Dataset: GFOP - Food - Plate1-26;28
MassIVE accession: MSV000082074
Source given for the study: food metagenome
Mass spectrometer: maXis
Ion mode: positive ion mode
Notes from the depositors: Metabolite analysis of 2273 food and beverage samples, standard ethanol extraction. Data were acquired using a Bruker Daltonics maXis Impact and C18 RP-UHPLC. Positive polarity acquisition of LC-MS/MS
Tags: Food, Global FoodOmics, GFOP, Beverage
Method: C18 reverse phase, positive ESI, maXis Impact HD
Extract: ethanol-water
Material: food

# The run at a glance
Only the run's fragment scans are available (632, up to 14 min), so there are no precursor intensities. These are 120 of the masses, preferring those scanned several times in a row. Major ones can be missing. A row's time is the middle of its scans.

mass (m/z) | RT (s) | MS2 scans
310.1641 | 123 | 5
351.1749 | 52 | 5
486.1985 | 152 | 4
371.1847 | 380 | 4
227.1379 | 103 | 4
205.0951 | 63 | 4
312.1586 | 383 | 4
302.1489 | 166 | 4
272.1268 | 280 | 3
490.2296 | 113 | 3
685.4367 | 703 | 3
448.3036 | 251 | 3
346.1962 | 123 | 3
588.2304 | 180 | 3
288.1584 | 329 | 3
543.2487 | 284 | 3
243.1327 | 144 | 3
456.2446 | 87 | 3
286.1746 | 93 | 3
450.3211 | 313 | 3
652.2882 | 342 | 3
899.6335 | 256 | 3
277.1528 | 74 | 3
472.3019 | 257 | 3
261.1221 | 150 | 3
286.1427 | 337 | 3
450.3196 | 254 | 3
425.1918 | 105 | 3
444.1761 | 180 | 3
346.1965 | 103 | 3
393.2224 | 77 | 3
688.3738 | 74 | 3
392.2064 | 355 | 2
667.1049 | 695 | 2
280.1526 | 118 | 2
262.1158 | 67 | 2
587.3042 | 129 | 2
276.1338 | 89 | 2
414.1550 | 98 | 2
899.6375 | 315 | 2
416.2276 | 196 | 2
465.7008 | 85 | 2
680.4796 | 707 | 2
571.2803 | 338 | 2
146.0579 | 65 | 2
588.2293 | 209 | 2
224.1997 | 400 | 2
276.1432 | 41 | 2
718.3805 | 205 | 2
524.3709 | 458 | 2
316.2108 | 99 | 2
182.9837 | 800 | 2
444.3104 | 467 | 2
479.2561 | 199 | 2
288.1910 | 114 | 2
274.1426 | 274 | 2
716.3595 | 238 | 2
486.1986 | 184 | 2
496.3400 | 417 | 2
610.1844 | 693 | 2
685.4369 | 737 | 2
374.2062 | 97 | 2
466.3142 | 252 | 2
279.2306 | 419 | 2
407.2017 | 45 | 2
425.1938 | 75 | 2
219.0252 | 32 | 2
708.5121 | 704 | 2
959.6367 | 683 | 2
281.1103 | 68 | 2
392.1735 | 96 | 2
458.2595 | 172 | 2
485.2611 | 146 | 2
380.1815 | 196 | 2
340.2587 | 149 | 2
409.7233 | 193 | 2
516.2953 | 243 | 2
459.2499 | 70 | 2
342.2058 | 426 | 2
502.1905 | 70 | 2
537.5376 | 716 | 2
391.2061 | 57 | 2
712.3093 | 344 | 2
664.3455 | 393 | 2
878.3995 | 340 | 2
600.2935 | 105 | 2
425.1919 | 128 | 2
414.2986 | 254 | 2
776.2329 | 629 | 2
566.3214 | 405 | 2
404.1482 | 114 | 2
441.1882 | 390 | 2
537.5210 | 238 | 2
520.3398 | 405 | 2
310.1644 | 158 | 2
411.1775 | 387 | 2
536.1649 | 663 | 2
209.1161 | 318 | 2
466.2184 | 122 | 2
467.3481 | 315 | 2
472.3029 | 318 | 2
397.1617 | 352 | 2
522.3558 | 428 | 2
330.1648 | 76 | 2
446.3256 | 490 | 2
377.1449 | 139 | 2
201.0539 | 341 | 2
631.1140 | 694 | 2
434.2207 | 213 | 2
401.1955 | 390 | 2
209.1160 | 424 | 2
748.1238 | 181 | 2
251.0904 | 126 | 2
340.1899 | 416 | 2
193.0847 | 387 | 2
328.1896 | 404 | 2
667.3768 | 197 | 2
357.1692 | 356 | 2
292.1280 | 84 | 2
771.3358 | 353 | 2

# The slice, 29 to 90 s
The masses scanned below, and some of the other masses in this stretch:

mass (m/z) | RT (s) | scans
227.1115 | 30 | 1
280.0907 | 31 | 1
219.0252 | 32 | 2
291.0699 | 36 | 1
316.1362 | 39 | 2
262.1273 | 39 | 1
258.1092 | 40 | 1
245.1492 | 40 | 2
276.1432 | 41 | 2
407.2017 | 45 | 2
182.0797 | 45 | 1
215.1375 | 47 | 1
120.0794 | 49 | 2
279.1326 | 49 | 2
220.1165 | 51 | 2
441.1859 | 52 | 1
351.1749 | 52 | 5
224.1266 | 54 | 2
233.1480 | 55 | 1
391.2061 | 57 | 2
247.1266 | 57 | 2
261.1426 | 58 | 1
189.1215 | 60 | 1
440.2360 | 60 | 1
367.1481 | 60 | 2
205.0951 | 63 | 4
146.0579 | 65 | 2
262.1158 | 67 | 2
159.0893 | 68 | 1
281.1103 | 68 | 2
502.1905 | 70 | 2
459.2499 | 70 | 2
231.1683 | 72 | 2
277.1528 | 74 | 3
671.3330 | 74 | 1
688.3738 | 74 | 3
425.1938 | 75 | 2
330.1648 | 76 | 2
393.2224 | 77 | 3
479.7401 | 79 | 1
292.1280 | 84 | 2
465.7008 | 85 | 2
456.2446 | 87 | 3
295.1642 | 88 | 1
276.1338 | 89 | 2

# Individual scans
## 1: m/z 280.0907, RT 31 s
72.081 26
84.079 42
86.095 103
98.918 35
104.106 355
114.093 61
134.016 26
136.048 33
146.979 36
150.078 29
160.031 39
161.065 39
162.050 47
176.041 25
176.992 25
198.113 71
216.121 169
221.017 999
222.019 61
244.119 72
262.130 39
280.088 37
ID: C8H20NO6P, seen as [M+Na]+; assigned to Glycero-3-phosphocholine, C[N+](C)(C)CCOP(=O)([O-])OCC(O)CO. Estimated probability 0.91. Likely class: Glycerophospholipids.
Chance of each structure for C8H20NO6P [M+Na]+:
  Glycero-3-phosphocholine, C[N+](C)(C)CCOP(=O)([O-])OCC(O)CO: 91%
  something else: 9%
Fragment ions:
  280.088 C8H20NNaO6P+ (precursor)
  221.017 C5H11NaO6P+ (*CCOP(=O)([O-])OCC(O)CO)
  104.106 C5H14NO+ choline
  86.095 C5H12N+
  84.079 C5H10N+

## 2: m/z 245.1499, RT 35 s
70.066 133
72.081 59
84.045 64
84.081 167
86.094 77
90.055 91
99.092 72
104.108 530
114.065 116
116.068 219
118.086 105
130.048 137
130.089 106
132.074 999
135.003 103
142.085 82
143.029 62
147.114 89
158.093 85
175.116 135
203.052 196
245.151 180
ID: Best ion formula, uncertain: C11H21N2O4+. A better scan would help confirm this.

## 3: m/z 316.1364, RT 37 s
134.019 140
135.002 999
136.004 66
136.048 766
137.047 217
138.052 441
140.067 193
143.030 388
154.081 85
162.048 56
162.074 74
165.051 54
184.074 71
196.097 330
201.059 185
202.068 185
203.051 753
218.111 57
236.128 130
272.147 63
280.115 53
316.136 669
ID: Best ion formula, uncertain: C12H23NNaO7+. A better scan would help confirm this. Estimated probability 0.86.
Fragment ions:
  316.136 C12H23NNaO7+ (precursor)
  272.147 C11H23NNaO5+ loss of CO2
  165.051 C7H10NaO3+
  162.074 C6H12NO4+
  154.081 C6H13NNaO2+
  143.030 C4H8NaO4+
  140.067 C5H11NNaO2+

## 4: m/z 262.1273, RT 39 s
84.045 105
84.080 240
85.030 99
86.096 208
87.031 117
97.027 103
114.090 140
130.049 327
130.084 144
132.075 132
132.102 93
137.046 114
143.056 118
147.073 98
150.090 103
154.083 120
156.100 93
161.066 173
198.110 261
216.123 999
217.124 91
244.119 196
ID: The ion is C11H20NO6+. Estimated probability 0.99. Likely class: Carboxylic acids and derivatives.
Chance of each structure for C11H21NO7 [M+H-H2O]+:
  CC(C)C(NCC(=O)C(O)C(O)C(O)CO)C(=O)O: 14%
  N-(1-deoxy-fructopyranos-1-yl)-valine betaine, CC(C)C(NCC1(O)OCC(O)C(O)C1O)C(=O)O: 8%
  N-(1-Deoxy-1-fructosyl)valine, CC(C)C(NCC1(O)OC(CO)C(O)C1O)C(=O)O: 7%
  something else: 71%
Fragment ions:
  216.123 C10H18NO4+ loss of CH2O2
  198.110 C10H16NO3+ loss of CH2O2 + H2O
  156.100 C8H14NO2+
  150.090 C9H12NO+
  132.102 C6H14NO2+
  130.084 C6H12NO2+
  130.049 C5H8NO3+
  114.090 C6H12NO+
  97.027 C5H5O2+
  86.096 C5H12N+
  84.080 C5H10N+
  84.045 C4H6NO+

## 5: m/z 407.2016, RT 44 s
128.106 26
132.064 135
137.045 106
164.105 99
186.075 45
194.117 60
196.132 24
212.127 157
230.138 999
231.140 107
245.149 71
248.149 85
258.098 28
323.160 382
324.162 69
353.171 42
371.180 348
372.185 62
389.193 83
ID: Ion C17H31N2O9+, likely [M+H]+ of C17H30N2O9; structure open. Estimated probability 0.95. Likely class: Carboxylic acids and derivatives.
Fragment ions:
  371.180 C17H27N2O7+ loss of 2 H2O
  353.171 C17H25N2O6+ loss of 3 H2O
  323.160 C16H23N2O5+
  248.149 C11H22NO5+
  245.149 C11H21N2O4+
  230.138 C11H20NO4+
  212.127 C11H18NO3+
  194.117 C11H16NO2+
  186.075 C8H12NO4+
  164.105 C10H14NO+
  137.045 C4H9O5+
  132.064 C5H10NO3+

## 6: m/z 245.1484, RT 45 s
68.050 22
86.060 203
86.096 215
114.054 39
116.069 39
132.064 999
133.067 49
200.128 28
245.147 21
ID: [M+H]+ of C11H20N2O4; a weak lead is CC(C)CC(N)C(=O)N1CC(O)CC1C(=O)O or something close to it. Estimated probability 0.70. Likely class: Carboxylic acids and derivatives.
Fragment ions:
  245.147 C11H21N2O4+ (precursor)
  132.064 C5H10NO3+
  86.096 C5H12N+
  86.060 C4H8NO+

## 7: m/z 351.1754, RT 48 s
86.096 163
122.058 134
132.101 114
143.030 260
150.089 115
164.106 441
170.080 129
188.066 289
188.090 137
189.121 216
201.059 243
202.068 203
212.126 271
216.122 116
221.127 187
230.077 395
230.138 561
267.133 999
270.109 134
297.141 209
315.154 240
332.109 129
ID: Best ion formula, uncertain: C14H27N2O8+. Estimated probability 0.54.
Fragment ions:
  315.154 C14H23N2O6+ loss of 2 H2O
  297.141 C14H21N2O5+ loss of 3 H2O
  267.133 C13H19N2O4+
  230.138 C11H20NO4+
  221.127 C12H17N2O2+
  216.122 C10H18NO4+
  212.126 C11H18NO3+
  202.068 C8H12NO5+
  201.059 C5H13O8+
  189.121 C8H17N2O3+
  188.090 C8H14NO4+
  170.080 C8H12NO3+
  164.106 C10H14NO+
  150.089 C9H12NO+
  132.101 C6H14NO2+
  122.058 C7H8NO+
  86.096 C5H12N+

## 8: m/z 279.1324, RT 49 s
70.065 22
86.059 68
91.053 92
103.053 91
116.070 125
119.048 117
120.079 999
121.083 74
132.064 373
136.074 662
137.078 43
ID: [M+H]+ of C14H18N2O4; a weak lead is tyrosyl-proline, NC(Cc1ccc(O)cc1)C(=O)N1CCCC1C(=O)O or something close to it. Estimated probability 0.67. Likely class: Carboxylic acids and derivatives.
Fragment ions:
  136.074 C8H10NO+
  132.064 C5H10NO3+
  120.079 C8H10N+
  119.048 C8H7O+
  116.070 C5H10NO2+
  103.053 C8H7+
  91.053 C7H7+
  86.059 C4H8NO+

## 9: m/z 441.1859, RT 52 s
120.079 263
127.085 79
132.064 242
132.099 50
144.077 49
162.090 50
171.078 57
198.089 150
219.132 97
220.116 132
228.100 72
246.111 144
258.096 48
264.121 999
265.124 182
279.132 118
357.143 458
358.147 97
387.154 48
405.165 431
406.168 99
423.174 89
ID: Ion C20H29N2O9+, likely [M+H]+ of C20H28N2O9; structure open. Estimated probability 0.96. Likely class: Carboxylic acids and derivatives.
Chance of each structure for C20H28N2O9 [M+H]+:
  O=C(CNC(Cc1ccccc1)C(=O)N1CC(O)CC1C(=O)O)C(O)C(O)C(O)CO (in silico): 19%
  something else: 81%
Fragment ions:
  423.174 C20H27N2O8+ loss of H2O
  405.165 C20H25N2O7+ loss of 2 H2O
  387.154 C20H23N2O6+ loss of 3 H2O
  357.143 C19H21N2O5+
  279.132 C14H19N2O4+
  264.121 C14H18NO4+
  258.096 C11H16NO6+
  246.111 C14H16NO3+
  228.100 C14H14NO2+
  220.116 C9H18NO5+
  219.132 C9H19N2O4+
  198.089 C13H12NO+
  171.078 C12H11O+
  162.090 C10H12NO+
  132.064 C5H10NO3+
  127.085 C6H11N2O+
  120.079 C8H10N+

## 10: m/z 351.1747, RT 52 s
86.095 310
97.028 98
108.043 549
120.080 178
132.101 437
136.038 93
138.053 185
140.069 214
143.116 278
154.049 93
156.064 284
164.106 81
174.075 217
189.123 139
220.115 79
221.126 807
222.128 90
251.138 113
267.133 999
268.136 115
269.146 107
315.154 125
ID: Ion C14H27N2O8+, likely [M+H]+ of C14H26N2O8; structure open. Estimated probability 0.95. Likely class: Carboxylic acids and derivatives.
Fragment ions:
  315.154 C14H23N2O6+ loss of 2 H2O
  269.146 C13H21N2O4+
  267.133 C13H19N2O4+
  251.138 C13H19N2O3+
  221.126 C12H17N2O2+
  220.115 C9H18NO5+
  189.123 C8H17N2O3+
  174.075 C7H12NO4+
  164.106 C10H14NO+
  156.064 C7H10NO3+
  154.049 C7H8NO3+
  143.116 C7H15N2O+
  140.069 C7H10NO2+
  138.053 C7H8NO2+
  136.038 C7H6NO2+
  132.101 C6H14NO2+
  120.080 C8H10N+
  108.043 C6H6NO+
  97.028 C5H5O2+
  86.095 C5H12N+

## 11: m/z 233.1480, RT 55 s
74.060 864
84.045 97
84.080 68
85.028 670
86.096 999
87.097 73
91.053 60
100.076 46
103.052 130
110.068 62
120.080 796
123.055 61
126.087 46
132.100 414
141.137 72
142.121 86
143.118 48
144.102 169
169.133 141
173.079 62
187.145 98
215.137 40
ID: [M+H]+ of C10H20N2O4; a weak lead is Threonylleucine, CC(C)CC(NC(=O)C(N)C(C)O)C(=O)O or something close to it. Estimated probability 0.63. Likely class: Carboxylic acids and derivatives.
Chance of each structure for C10H20N2O4 [M+H]+:
  Threonylleucine, CC(C)CC(NC(=O)C(N)C(C)O)C(=O)O: 49%
  Thr-Ile, CCC(C)C(NC(=O)C(N)C(C)O)C(=O)O: 7%
  something else: 44%
Fragment ions:
  173.079 C8H13O4+ loss of C2H8N2
  169.133 C9H17N2O+ loss of CH2O2 + H2O
  144.102 C7H14NO2+ loss of C3H7NO2
  143.118 C7H15N2O+ loss of C3H6O3
  142.121 C8H16NO+ loss of C2H5NO3
  141.137 C8H17N2+ loss of C2H4O4
  132.100 C6H14NO2+
  123.055 C6H7N2O+
  120.080 C8H10N+
  103.052 C8H7+
  91.053 C7H7+
  86.096 C5H12N+
  85.028 C4H5O2+
  84.080 C5H10N+
  84.045 C4H6NO+
  74.060 C3H8NO+

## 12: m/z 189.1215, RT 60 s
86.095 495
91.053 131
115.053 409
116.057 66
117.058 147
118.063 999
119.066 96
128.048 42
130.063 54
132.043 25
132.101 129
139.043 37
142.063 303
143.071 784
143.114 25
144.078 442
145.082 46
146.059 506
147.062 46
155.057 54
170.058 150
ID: Ion C8H17N2O3+, likely [M+H]+ of C8H16N2O3; structure open. Estimated probability 0.82. Likely class: Carboxylic acids and derivatives.
Chance of each structure for C8H16N2O3 [M+H]+:
  Gly-Leu, CC(C)CC(NC(=O)CN)C(=O)O: 24%
  Gly-Ile, CCC(C)C(NC(=O)CN)C(=O)O: 8%
  something else: 68%
Fragment ions:
  132.101 C6H14NO2+ loss of C2H3NO
  118.063 C8H8N+
  91.053 C7H7+
  86.095 C5H12N+

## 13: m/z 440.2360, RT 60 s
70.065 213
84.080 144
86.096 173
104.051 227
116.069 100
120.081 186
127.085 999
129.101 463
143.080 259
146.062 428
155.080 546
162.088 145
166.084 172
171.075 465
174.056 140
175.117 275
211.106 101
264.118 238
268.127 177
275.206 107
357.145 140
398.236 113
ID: Small ions: 116.069 C5H10NO2+, 86.096 C5H12N+, 84.080 C5H10N+, 70.065 C4H8N+. Commonly read as 86.096 (leucine or isoleucine immonium), 70.065 (proline immonium), though other structures fit.

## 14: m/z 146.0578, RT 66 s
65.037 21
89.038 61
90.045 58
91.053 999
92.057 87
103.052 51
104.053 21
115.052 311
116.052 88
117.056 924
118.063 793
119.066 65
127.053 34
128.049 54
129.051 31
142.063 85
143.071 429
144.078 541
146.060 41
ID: The ion is C9H8NO+. Estimated probability 1.00. Likely class: Indoles and derivatives.
Fragment ions:
  146.060 C9H8NO+ (precursor)
  128.049 C9H6N+ loss of H2O
  118.063 C8H8N+ loss of CO
  103.052 C8H7+ loss of HNCO
  91.053 C7H7+ loss of C2HNO
  89.038 C7H5+ loss of C2H3NO

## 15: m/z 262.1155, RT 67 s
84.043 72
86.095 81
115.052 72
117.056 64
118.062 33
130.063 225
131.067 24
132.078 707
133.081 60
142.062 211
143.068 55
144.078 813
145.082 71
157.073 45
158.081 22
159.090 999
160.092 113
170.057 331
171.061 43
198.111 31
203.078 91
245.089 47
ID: [M+H]+ of C13H15N3O3; probably Trp-gly, NC(Cc1c[nH]c2ccccc12)C(=O)NCC(=O)O or a near isomer. Estimated probability 0.88. Likely class: Carboxylic acids and derivatives.
Fragment ions:
  245.089 C13H13N2O3+ loss of NH3
  203.078 C11H11N2O2+ loss of C2H5NO
  170.057 C11H8NO+ loss of C2H8N2O2
  159.090 C10H11N2+
  144.078 C10H10N+
  132.078 C9H10N+
  130.063 C9H8N+
  115.052 C9H7+
  86.095 C5H12N+
  84.043 C4H6NO+

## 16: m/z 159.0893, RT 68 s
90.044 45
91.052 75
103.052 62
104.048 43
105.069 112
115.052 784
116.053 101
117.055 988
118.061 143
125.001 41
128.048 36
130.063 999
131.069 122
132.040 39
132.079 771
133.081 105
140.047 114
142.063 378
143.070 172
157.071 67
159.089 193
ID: Ion C10H11N2+, likely [M+H]+ of C10H10N2; structure open. Estimated probability 0.80.
Fragment ions:
  159.089 C10H11N2+ (precursor)
  142.063 C10H8N+ loss of NH3
  132.079 C9H10N+ loss of HCN
  130.063 C9H8N+ loss of CH3N
  115.052 C9H7+ loss of CH4N2
  105.069 C8H9+ loss of C2H2N2
  104.048 C7H6N+ loss of C3H5N
  103.052 C8H7+ loss of C2H4N2
  91.052 C7H7+ loss of C3H4N2

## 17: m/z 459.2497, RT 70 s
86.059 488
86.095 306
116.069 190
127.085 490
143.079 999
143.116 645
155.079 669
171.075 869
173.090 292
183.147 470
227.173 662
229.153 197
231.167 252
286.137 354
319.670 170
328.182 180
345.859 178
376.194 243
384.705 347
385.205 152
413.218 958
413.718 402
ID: Small ions: 116.069 C5H10NO2+, 86.095 C5H12N+, 86.059 C4H8NO+. Commonly read as 86.095 (leucine or isoleucine immonium), though other structures fit.

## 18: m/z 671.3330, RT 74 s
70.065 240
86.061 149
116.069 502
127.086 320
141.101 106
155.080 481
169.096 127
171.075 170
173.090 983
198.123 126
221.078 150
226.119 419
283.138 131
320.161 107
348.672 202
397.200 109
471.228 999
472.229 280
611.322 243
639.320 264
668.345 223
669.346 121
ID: Small ions: 116.069 C5H10NO2+, 86.061 C4H8NO+, 70.065 C4H8N+. Commonly read as 70.065 (proline immonium), though other structures fit.

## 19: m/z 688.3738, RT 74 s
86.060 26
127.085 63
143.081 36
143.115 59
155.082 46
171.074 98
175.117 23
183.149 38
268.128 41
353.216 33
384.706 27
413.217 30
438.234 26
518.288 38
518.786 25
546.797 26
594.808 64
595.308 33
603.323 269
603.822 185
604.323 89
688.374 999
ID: Small ions: 86.060 C4H8NO+.

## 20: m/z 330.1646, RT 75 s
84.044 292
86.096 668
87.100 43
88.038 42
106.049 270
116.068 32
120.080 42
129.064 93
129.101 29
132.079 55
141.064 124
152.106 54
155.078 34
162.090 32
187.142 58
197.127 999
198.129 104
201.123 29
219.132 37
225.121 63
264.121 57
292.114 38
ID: The ion is C14H24N3O6+. Estimated probability 1.00. Likely class: Carboxylic acids and derivatives.
Chance of each structure:
  Glu-Leu-Ser, CC(C)CC(NC(=O)C(N)CCC(=O)O)C(=O)NC(CO)C(=O)O as [M+H-H2O]+: 12%
  CC(C)CC(NC(=O)C1CCC(=O)N1)C(=O)NC(CO)C(=O)O as [M+H]+ (in silico): 7%
  Glu-Ile-Ser, CCC(C)C(NC(=O)C(N)CCC(=O)O)C(=O)NC(CO)C(=O)O as [M+H-H2O]+: 4%
  something else: 77%
Fragment ions:
  225.121 C11H17N2O3+
  197.127 C10H17N2O2+
  187.142 C9H19N2O2+
  152.106 C9H14NO+
  141.064 C6H9N2O2+
  132.079 C9H10N+
  129.064 C5H9N2O2+
  120.080 C8H10N+
  106.049 C3H8NO3+
  88.038 C3H6NO2+
  86.096 C5H12N+
  84.044 C4H6NO+

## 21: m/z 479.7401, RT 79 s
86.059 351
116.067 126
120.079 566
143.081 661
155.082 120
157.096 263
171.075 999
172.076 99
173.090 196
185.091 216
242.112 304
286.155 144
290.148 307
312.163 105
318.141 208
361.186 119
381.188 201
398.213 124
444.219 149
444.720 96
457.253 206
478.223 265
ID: Small ions: 86.059 C4H8NO+.

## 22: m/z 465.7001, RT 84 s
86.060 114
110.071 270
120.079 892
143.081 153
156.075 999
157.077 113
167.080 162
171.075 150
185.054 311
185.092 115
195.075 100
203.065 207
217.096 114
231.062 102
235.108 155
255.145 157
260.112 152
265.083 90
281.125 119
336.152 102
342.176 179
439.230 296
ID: Small ions: 86.060 C4H8NO+.

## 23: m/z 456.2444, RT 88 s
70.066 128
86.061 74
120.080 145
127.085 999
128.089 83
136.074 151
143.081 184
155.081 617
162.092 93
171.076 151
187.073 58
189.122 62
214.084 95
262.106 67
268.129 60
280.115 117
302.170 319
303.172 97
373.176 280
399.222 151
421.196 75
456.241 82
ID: Small ions: 120.080 C8H10N+, 70.066 C4H8N+.

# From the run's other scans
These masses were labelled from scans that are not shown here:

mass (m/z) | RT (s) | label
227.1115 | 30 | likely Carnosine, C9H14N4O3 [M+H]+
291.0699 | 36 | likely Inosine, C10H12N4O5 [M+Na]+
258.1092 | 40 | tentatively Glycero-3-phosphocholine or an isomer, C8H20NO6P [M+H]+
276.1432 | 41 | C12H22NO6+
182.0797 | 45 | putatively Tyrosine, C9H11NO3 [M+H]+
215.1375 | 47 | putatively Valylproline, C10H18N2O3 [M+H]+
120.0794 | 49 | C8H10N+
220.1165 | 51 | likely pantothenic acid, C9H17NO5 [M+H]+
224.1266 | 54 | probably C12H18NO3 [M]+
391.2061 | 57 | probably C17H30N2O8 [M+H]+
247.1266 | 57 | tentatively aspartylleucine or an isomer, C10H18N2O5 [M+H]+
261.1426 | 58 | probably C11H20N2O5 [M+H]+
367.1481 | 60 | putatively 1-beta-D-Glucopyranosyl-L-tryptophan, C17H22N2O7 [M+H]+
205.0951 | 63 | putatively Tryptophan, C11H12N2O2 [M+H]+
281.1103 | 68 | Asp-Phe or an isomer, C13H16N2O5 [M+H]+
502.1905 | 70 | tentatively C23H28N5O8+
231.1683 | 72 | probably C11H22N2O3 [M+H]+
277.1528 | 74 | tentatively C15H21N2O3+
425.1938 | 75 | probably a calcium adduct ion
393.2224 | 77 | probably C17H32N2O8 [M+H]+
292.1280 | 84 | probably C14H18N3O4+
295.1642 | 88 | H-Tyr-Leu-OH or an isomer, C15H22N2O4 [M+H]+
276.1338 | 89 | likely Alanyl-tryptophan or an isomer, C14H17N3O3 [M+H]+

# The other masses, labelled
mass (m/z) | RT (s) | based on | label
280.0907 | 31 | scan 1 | Glycero-3-phosphocholine, C8H20NO6P [M+Na]+
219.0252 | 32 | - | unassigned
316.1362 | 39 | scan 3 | tentatively C12H23NNaO7+
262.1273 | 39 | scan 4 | C11H20NO6+
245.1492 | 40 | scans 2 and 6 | tentatively CC(C)CC(N)C(=O)N1CC(O)CC1C(=O)O or an isomer, C11H20N2O4 [M+H]+
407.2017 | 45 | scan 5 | probably C17H30N2O9 [M+H]+
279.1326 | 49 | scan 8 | tentatively tyrosyl-proline or an isomer, C14H18N2O4 [M+H]+
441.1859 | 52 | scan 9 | probably C20H28N2O9 [M+H]+
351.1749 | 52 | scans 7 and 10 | probably C14H26N2O8 [M+H]+
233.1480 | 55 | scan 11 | tentatively Threonylleucine or an isomer, C10H20N2O4 [M+H]+
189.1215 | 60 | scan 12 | probably C8H16N2O3 [M+H]+
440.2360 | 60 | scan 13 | unassigned
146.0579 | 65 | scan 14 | C9H8NO+
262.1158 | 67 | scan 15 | likely Trp-gly or an isomer, C13H15N3O3 [M+H]+
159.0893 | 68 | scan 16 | probably C10H10N2 [M+H]+
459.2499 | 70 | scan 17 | unassigned
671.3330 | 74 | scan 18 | unassigned
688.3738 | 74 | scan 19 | unassigned
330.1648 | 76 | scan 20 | C14H24N3O6+
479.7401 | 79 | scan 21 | unassigned
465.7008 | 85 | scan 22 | unassigned
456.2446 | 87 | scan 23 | unassigned